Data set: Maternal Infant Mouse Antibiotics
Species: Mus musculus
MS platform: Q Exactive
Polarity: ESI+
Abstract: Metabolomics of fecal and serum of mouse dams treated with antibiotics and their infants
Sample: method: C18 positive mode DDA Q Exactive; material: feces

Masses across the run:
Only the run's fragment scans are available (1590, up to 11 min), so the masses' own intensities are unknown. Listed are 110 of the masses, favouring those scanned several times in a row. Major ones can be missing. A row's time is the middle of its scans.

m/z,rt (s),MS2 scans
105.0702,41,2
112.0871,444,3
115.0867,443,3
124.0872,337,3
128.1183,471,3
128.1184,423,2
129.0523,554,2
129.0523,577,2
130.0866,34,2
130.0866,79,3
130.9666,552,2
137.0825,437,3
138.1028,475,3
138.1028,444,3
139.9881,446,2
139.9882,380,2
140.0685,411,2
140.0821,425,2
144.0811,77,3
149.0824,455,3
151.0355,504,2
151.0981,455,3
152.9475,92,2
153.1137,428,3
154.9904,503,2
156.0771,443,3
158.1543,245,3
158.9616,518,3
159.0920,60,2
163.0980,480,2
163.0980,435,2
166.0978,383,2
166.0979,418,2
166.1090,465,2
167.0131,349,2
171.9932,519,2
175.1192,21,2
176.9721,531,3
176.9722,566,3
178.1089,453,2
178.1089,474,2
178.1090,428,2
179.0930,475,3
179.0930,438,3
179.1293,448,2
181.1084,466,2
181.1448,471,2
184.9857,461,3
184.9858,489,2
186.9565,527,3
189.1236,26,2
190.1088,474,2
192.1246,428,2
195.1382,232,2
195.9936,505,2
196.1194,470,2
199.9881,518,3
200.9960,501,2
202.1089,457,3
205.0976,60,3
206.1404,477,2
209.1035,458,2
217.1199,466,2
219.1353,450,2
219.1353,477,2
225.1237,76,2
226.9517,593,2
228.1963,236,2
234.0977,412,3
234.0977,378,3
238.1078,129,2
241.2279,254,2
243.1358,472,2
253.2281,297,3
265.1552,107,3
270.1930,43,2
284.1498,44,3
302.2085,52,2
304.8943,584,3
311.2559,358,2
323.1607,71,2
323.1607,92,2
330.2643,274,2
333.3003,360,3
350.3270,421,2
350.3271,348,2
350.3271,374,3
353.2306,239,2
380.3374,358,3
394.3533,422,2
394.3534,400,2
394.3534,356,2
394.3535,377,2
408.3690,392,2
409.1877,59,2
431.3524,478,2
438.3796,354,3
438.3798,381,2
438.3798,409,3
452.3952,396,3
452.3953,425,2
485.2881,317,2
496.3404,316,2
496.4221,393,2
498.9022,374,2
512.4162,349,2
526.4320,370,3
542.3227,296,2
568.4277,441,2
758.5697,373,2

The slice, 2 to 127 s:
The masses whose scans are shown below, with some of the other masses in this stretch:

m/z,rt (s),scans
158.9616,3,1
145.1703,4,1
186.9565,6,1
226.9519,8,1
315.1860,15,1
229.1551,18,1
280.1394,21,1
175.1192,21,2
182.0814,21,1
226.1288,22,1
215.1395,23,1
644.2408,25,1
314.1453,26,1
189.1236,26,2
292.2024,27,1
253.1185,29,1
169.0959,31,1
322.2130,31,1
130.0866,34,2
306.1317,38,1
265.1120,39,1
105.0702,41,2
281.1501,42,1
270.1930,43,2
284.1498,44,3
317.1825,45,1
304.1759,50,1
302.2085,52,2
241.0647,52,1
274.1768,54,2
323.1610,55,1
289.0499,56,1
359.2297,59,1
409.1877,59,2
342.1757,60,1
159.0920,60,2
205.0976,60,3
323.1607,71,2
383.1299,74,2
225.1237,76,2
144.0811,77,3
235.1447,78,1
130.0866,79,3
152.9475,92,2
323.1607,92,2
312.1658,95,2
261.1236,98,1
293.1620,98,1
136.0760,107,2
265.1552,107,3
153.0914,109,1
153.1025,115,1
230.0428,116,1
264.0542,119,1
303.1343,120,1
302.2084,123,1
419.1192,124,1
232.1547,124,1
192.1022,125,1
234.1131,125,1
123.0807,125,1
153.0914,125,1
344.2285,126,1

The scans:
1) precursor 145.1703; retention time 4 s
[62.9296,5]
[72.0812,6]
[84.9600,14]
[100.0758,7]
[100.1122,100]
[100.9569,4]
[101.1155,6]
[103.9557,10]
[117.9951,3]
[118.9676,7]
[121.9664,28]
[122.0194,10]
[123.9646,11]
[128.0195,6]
C8H21N2+; most likely C8H20N2 as [M+H]+. No structure assigned. (p = 0.91). Class: Organonitrogen compounds.
Peak formulas, by exact mass: 72.0812 = C4H10N+; 100.1122 = C6H14N+
Candidates for C8H20N2 [M+H]+, with the chance of each: N,N'-diethylbutane-1,4-diamine, CCNCCCCNCC: 32%; something else: 68%

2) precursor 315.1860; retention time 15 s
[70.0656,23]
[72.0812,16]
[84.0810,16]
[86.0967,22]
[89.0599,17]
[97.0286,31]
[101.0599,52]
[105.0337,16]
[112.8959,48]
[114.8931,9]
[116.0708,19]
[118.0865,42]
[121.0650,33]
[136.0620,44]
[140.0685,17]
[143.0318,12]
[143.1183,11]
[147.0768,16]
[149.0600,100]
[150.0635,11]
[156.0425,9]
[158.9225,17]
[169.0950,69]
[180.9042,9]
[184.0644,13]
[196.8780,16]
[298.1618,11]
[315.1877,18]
Low-mass fragments fit 143.1183 C7H15N2O+, 118.0865 C5H12NO2+, 116.0708 C5H10NO2+, 101.0599 C5H9O2+, 97.0286 C5H5O2+, 89.0599 C4H9O2+, 86.0967 C5H12N+, 84.0810 C5H10N+, 72.0812 C4H10N+, 70.0656 C4H8N+.

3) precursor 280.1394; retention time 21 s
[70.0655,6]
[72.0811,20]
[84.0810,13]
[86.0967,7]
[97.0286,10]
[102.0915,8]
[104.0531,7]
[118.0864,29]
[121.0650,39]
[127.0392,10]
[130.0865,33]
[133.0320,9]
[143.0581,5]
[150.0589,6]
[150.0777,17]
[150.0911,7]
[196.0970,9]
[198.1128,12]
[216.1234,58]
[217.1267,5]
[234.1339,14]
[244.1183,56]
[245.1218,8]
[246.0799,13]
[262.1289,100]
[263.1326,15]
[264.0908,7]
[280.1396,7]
C11H22NO7+; most likely C11H21NO7 as [M+H]+. No structure assigned. (p = 0.97).
Peak formulas, by exact mass: 70.0655 = C4H8N+; 72.0811 = C4H10N+; 84.0810 = C5H10N+; 86.0967 = C5H12N+; 97.0286 = C5H5O2+; 102.0915 = C5H12NO+; 118.0864 = C5H12NO2+; 121.0650 = C8H9O+; 127.0392 = C6H7O3+; 130.0865 = C6H12NO2+; 150.0911 = C9H12NO+; 196.0970 = C10H14NO3+; 198.1128 = C10H16NO3+; 216.1234 = C10H18NO4+; 234.1339 = C10H20NO5+; 244.1183 = C11H18NO5+; 262.1289 = C11H20NO6+; 280.1396 = C11H22NO7+ (precursor)
Candidates for C11H21NO7 [M+H]+, with the chance of each: N-(1-Deoxy-1-fructosyl)valine, CC(C)C(NCC1(O)OC(CO)C(O)C1O)C(=O)O: 15%; CC(C)C(NCC(=O)C(O)C(O)C(O)CO)C(=O)O: 8%; N-(1-deoxy-fructopyranos-1-yl)-valine betaine, CC(C)C(NCC1(O)OCC(O)C(O)C1O)C(=O)O: 7%; something else: 70%

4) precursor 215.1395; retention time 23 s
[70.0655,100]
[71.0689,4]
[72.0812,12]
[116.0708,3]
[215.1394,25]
[M+H]+ of H-Pro-Val-OH (C10H18N2O3); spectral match. CC(C)C(NC(=O)C1CCCN1)C(=O)O.
Peak formulas, by exact mass: 70.0655 = C4H8N+ pyrrolinium (proline/pyrrolidine immonium); 72.0812 = C4H10N+ valine immonium; 116.0708 = C5H10NO2+ from *NC(C(=O)O)C(C)C; 215.1394 = C10H19N2O3+ (precursor)

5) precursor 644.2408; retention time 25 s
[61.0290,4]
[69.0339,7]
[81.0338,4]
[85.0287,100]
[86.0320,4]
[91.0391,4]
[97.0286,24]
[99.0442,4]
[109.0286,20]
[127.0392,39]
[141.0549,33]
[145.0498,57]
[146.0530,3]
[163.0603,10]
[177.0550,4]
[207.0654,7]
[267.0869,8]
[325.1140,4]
Composition C25H42NO18+; not identified further. (p = 1.00).
Peak formulas, by exact mass: 61.0290 = C2H5O2+; 69.0339 = C4H5O+; 85.0287 = C4H5O2+; 97.0286 = C5H5O2+; 99.0442 = C5H7O2+; 109.0286 = C6H5O2+; 127.0392 = C6H7O3+; 141.0549 = C7H9O3+; 145.0498 = C6H9O4+; 163.0603 = C6H11O5+; 177.0550 = C10H9O3+; 207.0654 = C11H11O4+; 267.0869 = C13H15O6+

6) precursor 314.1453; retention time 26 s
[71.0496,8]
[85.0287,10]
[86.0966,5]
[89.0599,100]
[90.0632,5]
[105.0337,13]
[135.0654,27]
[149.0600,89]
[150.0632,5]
Composition C11H24NO9+; not identified further. (p = 0.99).
Peak formulas, by exact mass: 71.0496 = C4H7O+; 85.0287 = C4H5O2+; 89.0599 = C4H9O2+; 105.0337 = C7H5O+; 135.0654 = C5H11O4+; 149.0600 = C9H9O2+

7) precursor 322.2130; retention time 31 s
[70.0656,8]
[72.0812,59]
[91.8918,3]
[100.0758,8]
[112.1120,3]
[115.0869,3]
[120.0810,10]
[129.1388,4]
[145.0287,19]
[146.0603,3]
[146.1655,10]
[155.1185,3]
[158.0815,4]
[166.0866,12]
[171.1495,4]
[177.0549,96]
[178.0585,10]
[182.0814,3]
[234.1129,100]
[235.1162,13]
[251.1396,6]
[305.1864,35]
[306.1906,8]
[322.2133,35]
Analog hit: a known compound | NCCCCNCCCNC(=O)C=Cc1ccccc1 | [M+H]+ | delta +46.0055 | +CH2O2. That gives C17H27N3O3 ([M+H]+). The scaffold is a hypothesis.
Peak formulas, by exact mass: 72.0812 = C4H10N+; 112.1120 = C7H14N+; 177.0549 = C10H9O3+; 234.1129 = C13H16NO3+; 251.1396 = C13H19N2O3+; 305.1864 = C17H25N2O3+; 322.2133 = C17H28N3O3+ (precursor)

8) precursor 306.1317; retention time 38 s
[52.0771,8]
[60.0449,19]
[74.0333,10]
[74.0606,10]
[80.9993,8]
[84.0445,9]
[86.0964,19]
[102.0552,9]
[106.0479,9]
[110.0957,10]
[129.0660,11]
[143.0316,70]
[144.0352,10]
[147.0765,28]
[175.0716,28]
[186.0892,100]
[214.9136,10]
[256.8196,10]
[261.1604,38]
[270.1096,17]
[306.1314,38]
Likely 3,4,5,6-tetrahydroxy-2-(2-phenylethylamino)hexanal, O=CC(NCCc1ccccc1)C(O)C(O)C(O)CO or a close isomer (C14H21NO5, [M+Na]+). (p = 0.71).
Peak formulas, by exact mass: 60.0449 = C2H6NO+; 74.0606 = C3H8NO+; 84.0445 = C4H6NO+; 86.0964 = C5H12N+; 102.0552 = C4H8NO2+; 110.0957 = C7H12N+; 143.0316 = C4H8NaO4+; 186.0892 = C10H13NNaO+; 306.1314 = C14H21NNaO5+ (precursor)
Candidates for C14H21NO5 [M+Na]+, with the chance of each: 3,4,5,6-tetrahydroxy-2-(2-phenylethylamino)hexanal, O=CC(NCCc1ccccc1)C(O)C(O)C(O)CO: 44%; something else: 56%

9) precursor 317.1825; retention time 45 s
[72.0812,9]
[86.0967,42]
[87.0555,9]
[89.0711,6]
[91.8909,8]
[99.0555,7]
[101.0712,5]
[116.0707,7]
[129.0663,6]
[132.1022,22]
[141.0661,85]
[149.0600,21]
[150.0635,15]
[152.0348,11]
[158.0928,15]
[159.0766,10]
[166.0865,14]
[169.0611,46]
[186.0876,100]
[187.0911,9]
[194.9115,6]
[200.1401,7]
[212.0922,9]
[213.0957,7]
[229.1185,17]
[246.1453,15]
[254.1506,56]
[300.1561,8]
C13H25N4O5+; most likely C13H24N4O5 as [M+H]+. No structure assigned. (p = 0.96). Class: Polypeptides.
Peak formulas, by exact mass: 72.0812 = C4H10N+; 86.0967 = C5H12N+; 87.0555 = C3H7N2O+; 89.0711 = C3H9N2O+; 99.0555 = C4H7N2O+; 101.0712 = C4H9N2O+; 116.0707 = C5H10NO2+; 129.0663 = C5H9N2O2+; 132.1022 = C6H14NO2+; 141.0661 = C6H9N2O2+; 149.0600 = C9H9O2+; 152.0348 = C7H6NO3+; 158.0928 = C6H12N3O2+; 159.0766 = C6H11N2O3+; 166.0865 = C9H12NO2+; 169.0611 = C7H9N2O3+; 186.0876 = C7H12N3O3+; 200.1401 = C9H18N3O2+; 212.0922 = C10H14NO4+; 229.1185 = C10H17N2O4+; 246.1453 = C10H20N3O4+; 254.1506 = C12H20N3O3+; 300.1561 = C13H22N3O5+
Candidates for C13H24N4O5 [M+H]+, with the chance of each: Ala-Asn-Leu, CC(C)CC(NC(=O)C(CC(N)=O)NC(=O)C(C)N)C(=O)O: 14%; Ala-Asn-Ile, CCC(C)C(NC(=O)C(CC(N)=O)NC(=O)C(C)N)C(=O)O: 7%; something else: 79%

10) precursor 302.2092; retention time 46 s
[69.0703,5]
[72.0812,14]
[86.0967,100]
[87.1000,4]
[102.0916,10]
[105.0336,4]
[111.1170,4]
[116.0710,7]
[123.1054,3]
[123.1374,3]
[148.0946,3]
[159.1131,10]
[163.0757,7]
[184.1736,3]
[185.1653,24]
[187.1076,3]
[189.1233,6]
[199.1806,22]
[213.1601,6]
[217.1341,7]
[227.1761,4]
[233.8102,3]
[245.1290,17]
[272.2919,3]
C14H28N3O4+; most likely C14H27N3O4 as [M+H]+. No structure assigned. (p = 0.96).
Peak formulas, by exact mass: 69.0703 = C5H9+; 72.0812 = C4H10N+; 86.0967 = C5H12N+; 102.0916 = C5H12NO+; 111.1170 = C8H15+; 116.0710 = C5H10NO2+; 159.1131 = C7H15N2O2+; 163.0757 = C10H11O2+; 185.1653 = C10H21N2O+; 189.1233 = C8H17N2O3+; 199.1806 = C11H23N2O+; 213.1601 = C11H21N2O2+; 217.1341 = C13H17N2O+; 227.1761 = C12H23N2O2+

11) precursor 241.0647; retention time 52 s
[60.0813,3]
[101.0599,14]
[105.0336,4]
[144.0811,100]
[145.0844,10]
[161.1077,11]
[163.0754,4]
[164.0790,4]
C10H13N2O3S+; most likely C10H12N2O3S as [M+H]+. No structure assigned. This ion alone may not settle the call. (p = 0.74).
Peak formulas, by exact mass: 101.0599 = C5H9O2+; 105.0336 = C7H5O+; 144.0811 = C10H10N+; 161.1077 = C10H13N2+

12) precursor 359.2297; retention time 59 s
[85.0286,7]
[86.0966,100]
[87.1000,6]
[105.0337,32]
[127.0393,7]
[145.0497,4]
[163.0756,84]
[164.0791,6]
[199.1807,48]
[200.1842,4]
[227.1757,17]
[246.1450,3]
C16H31N4O5+; most likely C16H30N4O5 as [M+H]+. No structure assigned. (p = 0.92). Class: Polypeptides.
Peak formulas, by exact mass: 85.0286 = C4H5O2+; 86.0966 = C5H12N+; 105.0337 = C7H5O+; 127.0393 = C6H7O3+; 145.0497 = C6H9O4+; 163.0756 = C10H11O2+; 199.1807 = C11H23N2O+; 227.1757 = C12H23N2O2+
Candidates for C16H30N4O5 [M+H]+, with the chance of each: Ile-Leu-Asn, CCC(C)C(N)C(=O)NC(CC(C)C)C(=O)NC(CC(N)=O)C(=O)O: 6%; Leu-Leu-Asn, CC(C)CC(N)C(=O)NC(CC(C)C)C(=O)NC(CC(N)=O)C(=O)O: 6%; something else: 88%

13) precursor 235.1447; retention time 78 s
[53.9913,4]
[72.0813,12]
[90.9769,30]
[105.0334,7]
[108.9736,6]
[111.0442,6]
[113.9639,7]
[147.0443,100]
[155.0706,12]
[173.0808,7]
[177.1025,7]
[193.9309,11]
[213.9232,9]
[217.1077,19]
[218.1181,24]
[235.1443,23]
C13H19N2O2+; most likely C13H18N2O2 as [M+H]+. No structure assigned. (p = 0.97).
Peak formulas, by exact mass: 72.0813 = C4H10N+; 105.0334 = C7H5O+; 111.0442 = C6H7O2+; 147.0443 = C9H7O2+; 177.1025 = C10H13N2O+; 218.1181 = C13H16NO2+; 235.1443 = C13H19N2O2+ (precursor)
Candidates for C13H18N2O2 [M+H]+, with the chance of each: Coumaroyl putrescin, NCCCCNC(=O)C=Cc1ccc(O)cc1: 8%; N-(4-aminobutyl)-3-(3-hydroxyphenyl)prop-2-enamide, NCCCCNC(=O)C=Cc1cccc(O)c1: 6%; something else: 86%

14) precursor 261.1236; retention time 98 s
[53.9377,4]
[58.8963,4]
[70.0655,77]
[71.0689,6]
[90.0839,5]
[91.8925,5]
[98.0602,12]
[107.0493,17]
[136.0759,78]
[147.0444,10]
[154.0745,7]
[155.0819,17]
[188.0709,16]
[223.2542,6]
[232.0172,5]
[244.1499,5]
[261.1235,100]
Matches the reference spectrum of cyclo(tyrosyl-prolyl). Formula C14H16N2O3, ion [M+H]+, structure O=C1C(Cc2ccc(O)cc2)N=C(O)C2CCCN12.
Peak formulas, by exact mass: 70.0655 = C4H8N+ pyrrolinium (proline/pyrrolidine immonium); 98.0602 = C5H8NO+; 107.0493 = C7H7O+ hydroxybenzyl; 136.0759 = C8H10NO+ tyrosine immonium; 147.0444 = C9H7O2+; 155.0819 = C7H11N2O2+ from *C1N=C(O)C2CCCN2C1=O; 261.1235 = C14H17N2O3+ (precursor)

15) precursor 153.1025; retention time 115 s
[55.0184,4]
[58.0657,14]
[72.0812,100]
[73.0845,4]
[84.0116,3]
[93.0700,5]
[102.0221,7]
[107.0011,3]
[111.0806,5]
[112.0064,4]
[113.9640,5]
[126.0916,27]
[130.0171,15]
Composition C8H13N2O+; not identified further. (p = 1.00).
Peak formulas, by exact mass: 58.0657 = C3H8N+; 72.0812 = C4H10N+; 93.0700 = C7H9+; 111.0806 = C7H11O+; 126.0916 = C7H12NO+

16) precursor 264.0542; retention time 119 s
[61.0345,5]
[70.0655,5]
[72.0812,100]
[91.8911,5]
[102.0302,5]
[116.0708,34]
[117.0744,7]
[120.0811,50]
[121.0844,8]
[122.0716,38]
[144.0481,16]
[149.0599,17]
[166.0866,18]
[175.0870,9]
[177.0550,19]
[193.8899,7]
Composition C9H14NO6S+; not identified further. This ion alone may not settle the call. (p = 0.92).
Peak formulas, by exact mass: 166.0866 = C9H12NO2+

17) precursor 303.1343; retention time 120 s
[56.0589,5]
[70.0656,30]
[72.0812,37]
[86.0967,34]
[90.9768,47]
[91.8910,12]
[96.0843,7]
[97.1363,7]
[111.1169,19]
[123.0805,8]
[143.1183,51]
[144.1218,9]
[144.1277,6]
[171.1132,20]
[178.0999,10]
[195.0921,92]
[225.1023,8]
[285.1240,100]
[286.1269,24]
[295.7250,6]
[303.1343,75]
C16H19N2O4+; most likely C16H18N2O4 as [M+H]+. No structure assigned. (p = 0.86).
Peak formulas, by exact mass: 70.0656 = C4H8N+; 72.0812 = C4H10N+; 86.0967 = C5H12N+; 111.1169 = C8H15+; 123.0805 = C8H11O+; 171.1132 = C8H15N2O2+; 195.0921 = C13H11N2+; 225.1023 = C14H13N2O+; 285.1240 = C16H17N2O3+; 303.1343 = C16H19N2O4+ (precursor)
Candidates for C16H18N2O4 [M+H]+, with the chance of each: Aspergillspin B, OCC(O)C(O)CC(O)c1nccc2c1[nH]c1ccccc12: 52%; something else: 48%

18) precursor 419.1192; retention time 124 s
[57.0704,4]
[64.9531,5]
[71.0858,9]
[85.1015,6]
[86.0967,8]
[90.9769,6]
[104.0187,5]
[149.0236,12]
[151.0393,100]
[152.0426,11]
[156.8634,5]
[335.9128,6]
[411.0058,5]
Tentative composition C17H23O12+. (p = 0.81).
Peak formulas, by exact mass: 71.0858 = C5H11+; 85.1015 = C6H13+; 149.0236 = C8H5O3+; 151.0393 = C8H7O3+

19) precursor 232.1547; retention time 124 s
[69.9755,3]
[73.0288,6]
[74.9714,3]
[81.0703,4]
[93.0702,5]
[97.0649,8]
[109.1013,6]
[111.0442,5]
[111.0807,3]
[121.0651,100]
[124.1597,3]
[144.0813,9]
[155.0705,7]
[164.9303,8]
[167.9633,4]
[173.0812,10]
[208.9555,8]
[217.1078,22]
Composition C11H22NO4+; not identified further. (p = 0.99).
Peak formulas, by exact mass: 73.0288 = C3H5O2+; 81.0703 = C6H9+; 93.0702 = C7H9+; 97.0649 = C6H9O+; 109.1013 = C8H13+; 111.0442 = C6H7O2+; 121.0651 = C8H9O+; 155.0705 = C8H11O3+; 173.0812 = C8H13O4+

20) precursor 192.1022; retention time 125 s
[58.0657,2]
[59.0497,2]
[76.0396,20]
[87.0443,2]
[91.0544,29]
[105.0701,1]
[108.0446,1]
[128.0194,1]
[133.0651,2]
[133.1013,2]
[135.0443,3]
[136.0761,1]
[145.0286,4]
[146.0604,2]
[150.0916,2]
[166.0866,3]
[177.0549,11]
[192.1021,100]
Composition C11H14NO2+; not identified further. (p = 0.97).
Peak formulas, by exact mass: 58.0657 = C3H8N+; 59.0497 = C3H7O+; 76.0396 = C2H6NO2+; 87.0443 = C4H7O2+; 91.0544 = C7H7+; 105.0701 = C8H9+; 108.0446 = C6H6NO+; 133.0651 = C9H9O+; 133.1013 = C10H13+; 135.0443 = C8H7O2+; 136.0761 = C8H10NO+; 146.0604 = C9H8NO+; 150.0916 = C9H12NO+; 166.0866 = C9H12NO2+; 192.1021 = C11H14NO2+ (precursor)

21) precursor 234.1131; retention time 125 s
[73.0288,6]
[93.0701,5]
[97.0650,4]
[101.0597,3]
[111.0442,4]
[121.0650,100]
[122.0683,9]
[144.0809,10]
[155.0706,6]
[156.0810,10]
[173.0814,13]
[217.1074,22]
Tentative composition C13H16NO3+. (p = 0.56).
Peak formulas, by exact mass: 73.0288 = C3H5O2+; 93.0701 = C7H9+; 97.0650 = C6H9O+; 121.0650 = C8H9O+; 144.0809 = C10H10N+; 155.0706 = C8H11O3+; 156.0810 = C11H10N+

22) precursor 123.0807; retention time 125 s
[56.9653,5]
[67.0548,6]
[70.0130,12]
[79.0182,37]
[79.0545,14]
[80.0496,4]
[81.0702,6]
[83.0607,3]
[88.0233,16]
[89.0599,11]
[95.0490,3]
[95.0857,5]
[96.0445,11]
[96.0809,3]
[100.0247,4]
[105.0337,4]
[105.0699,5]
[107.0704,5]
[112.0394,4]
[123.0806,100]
Composition C8H11O+; not identified further. May be an in-source fragment. (p = 1.00).
Peak formulas, by exact mass: 67.0548 = C5H7+; 79.0182 = C5H3O+; 79.0545 = C6H7+; 81.0702 = C6H9+; 95.0490 = C6H7O+; 95.0857 = C7H11+; 105.0699 = C8H9+; 123.0806 = C8H11O+ (precursor)

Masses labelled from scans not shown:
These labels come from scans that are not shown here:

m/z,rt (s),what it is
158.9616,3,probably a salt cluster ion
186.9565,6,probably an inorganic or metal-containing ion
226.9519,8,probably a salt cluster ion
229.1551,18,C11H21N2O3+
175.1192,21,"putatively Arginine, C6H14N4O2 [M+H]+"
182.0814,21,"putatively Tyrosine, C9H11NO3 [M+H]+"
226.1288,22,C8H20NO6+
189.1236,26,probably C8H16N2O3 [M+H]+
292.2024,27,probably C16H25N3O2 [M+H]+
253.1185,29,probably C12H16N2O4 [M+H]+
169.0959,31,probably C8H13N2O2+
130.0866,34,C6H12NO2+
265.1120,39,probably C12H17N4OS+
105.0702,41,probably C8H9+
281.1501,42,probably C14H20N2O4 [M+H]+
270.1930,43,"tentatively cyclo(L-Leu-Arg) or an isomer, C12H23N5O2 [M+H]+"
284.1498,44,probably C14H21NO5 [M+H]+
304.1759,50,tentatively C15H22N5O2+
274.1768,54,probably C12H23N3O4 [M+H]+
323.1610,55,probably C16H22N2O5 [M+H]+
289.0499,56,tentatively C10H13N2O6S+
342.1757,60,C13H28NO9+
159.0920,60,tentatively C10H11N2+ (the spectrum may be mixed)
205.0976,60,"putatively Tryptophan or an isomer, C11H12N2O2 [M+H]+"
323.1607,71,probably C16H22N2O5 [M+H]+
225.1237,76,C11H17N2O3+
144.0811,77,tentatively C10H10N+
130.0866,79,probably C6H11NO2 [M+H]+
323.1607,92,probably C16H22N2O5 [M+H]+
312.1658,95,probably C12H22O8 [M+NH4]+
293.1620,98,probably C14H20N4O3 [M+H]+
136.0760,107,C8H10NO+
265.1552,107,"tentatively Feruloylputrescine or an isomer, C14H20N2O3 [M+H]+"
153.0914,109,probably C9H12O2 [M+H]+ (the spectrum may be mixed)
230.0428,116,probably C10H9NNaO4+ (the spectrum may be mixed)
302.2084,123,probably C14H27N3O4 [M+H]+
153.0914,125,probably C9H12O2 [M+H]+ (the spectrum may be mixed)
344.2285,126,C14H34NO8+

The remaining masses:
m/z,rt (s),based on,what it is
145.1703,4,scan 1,probably C8H20N2 [M+H]+
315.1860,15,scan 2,no label
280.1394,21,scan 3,probably C11H21NO7 [M+H]+
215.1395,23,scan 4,"putatively H-Pro-Val-OH, C10H18N2O3 [M+H]+"
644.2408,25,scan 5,C25H42NO18+
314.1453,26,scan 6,C11H24NO9+
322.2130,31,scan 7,probably C17H27N3O3 [M+H]+
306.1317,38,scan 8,"likely 3,4,5,6-tetrahydroxy-2-(2-phenylethylamino)hexanal or an isomer, C14H21NO5 [M+Na]+"
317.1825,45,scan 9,probably C13H24N4O5 [M+H]+
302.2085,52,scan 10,probably C14H27N3O4 [M+H]+
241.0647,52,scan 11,probably C10H12N2O3S [M+H]+
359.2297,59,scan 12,probably C16H30N4O5 [M+H]+
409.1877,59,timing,probably [2M+H]+ of the molecule that gives 205.0976 (putatively Tryptophan or an isomer)
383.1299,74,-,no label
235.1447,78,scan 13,probably C13H18N2O2 [M+H]+
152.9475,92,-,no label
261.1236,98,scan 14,"putatively cyclo(tyrosyl-prolyl), C14H16N2O3 [M+H]+"
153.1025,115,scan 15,C8H13N2O+
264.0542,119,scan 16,probably C9H14NO6S+
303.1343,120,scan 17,probably C16H18N2O4 [M+H]+
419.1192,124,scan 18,tentatively C17H23O12+
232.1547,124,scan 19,C11H22NO4+
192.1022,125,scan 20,C11H14NO2+
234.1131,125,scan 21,tentatively C13H16NO3+
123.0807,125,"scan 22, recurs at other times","C8H11O+ (perhaps background, or a peak's tail)"

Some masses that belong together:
- At 60 s, 2 masses probably come from one molecule, putatively Tryptophan or an isomer (C11H12N2O2): 205.0976 [M+H]+ and 409.1877 [2M+H]+.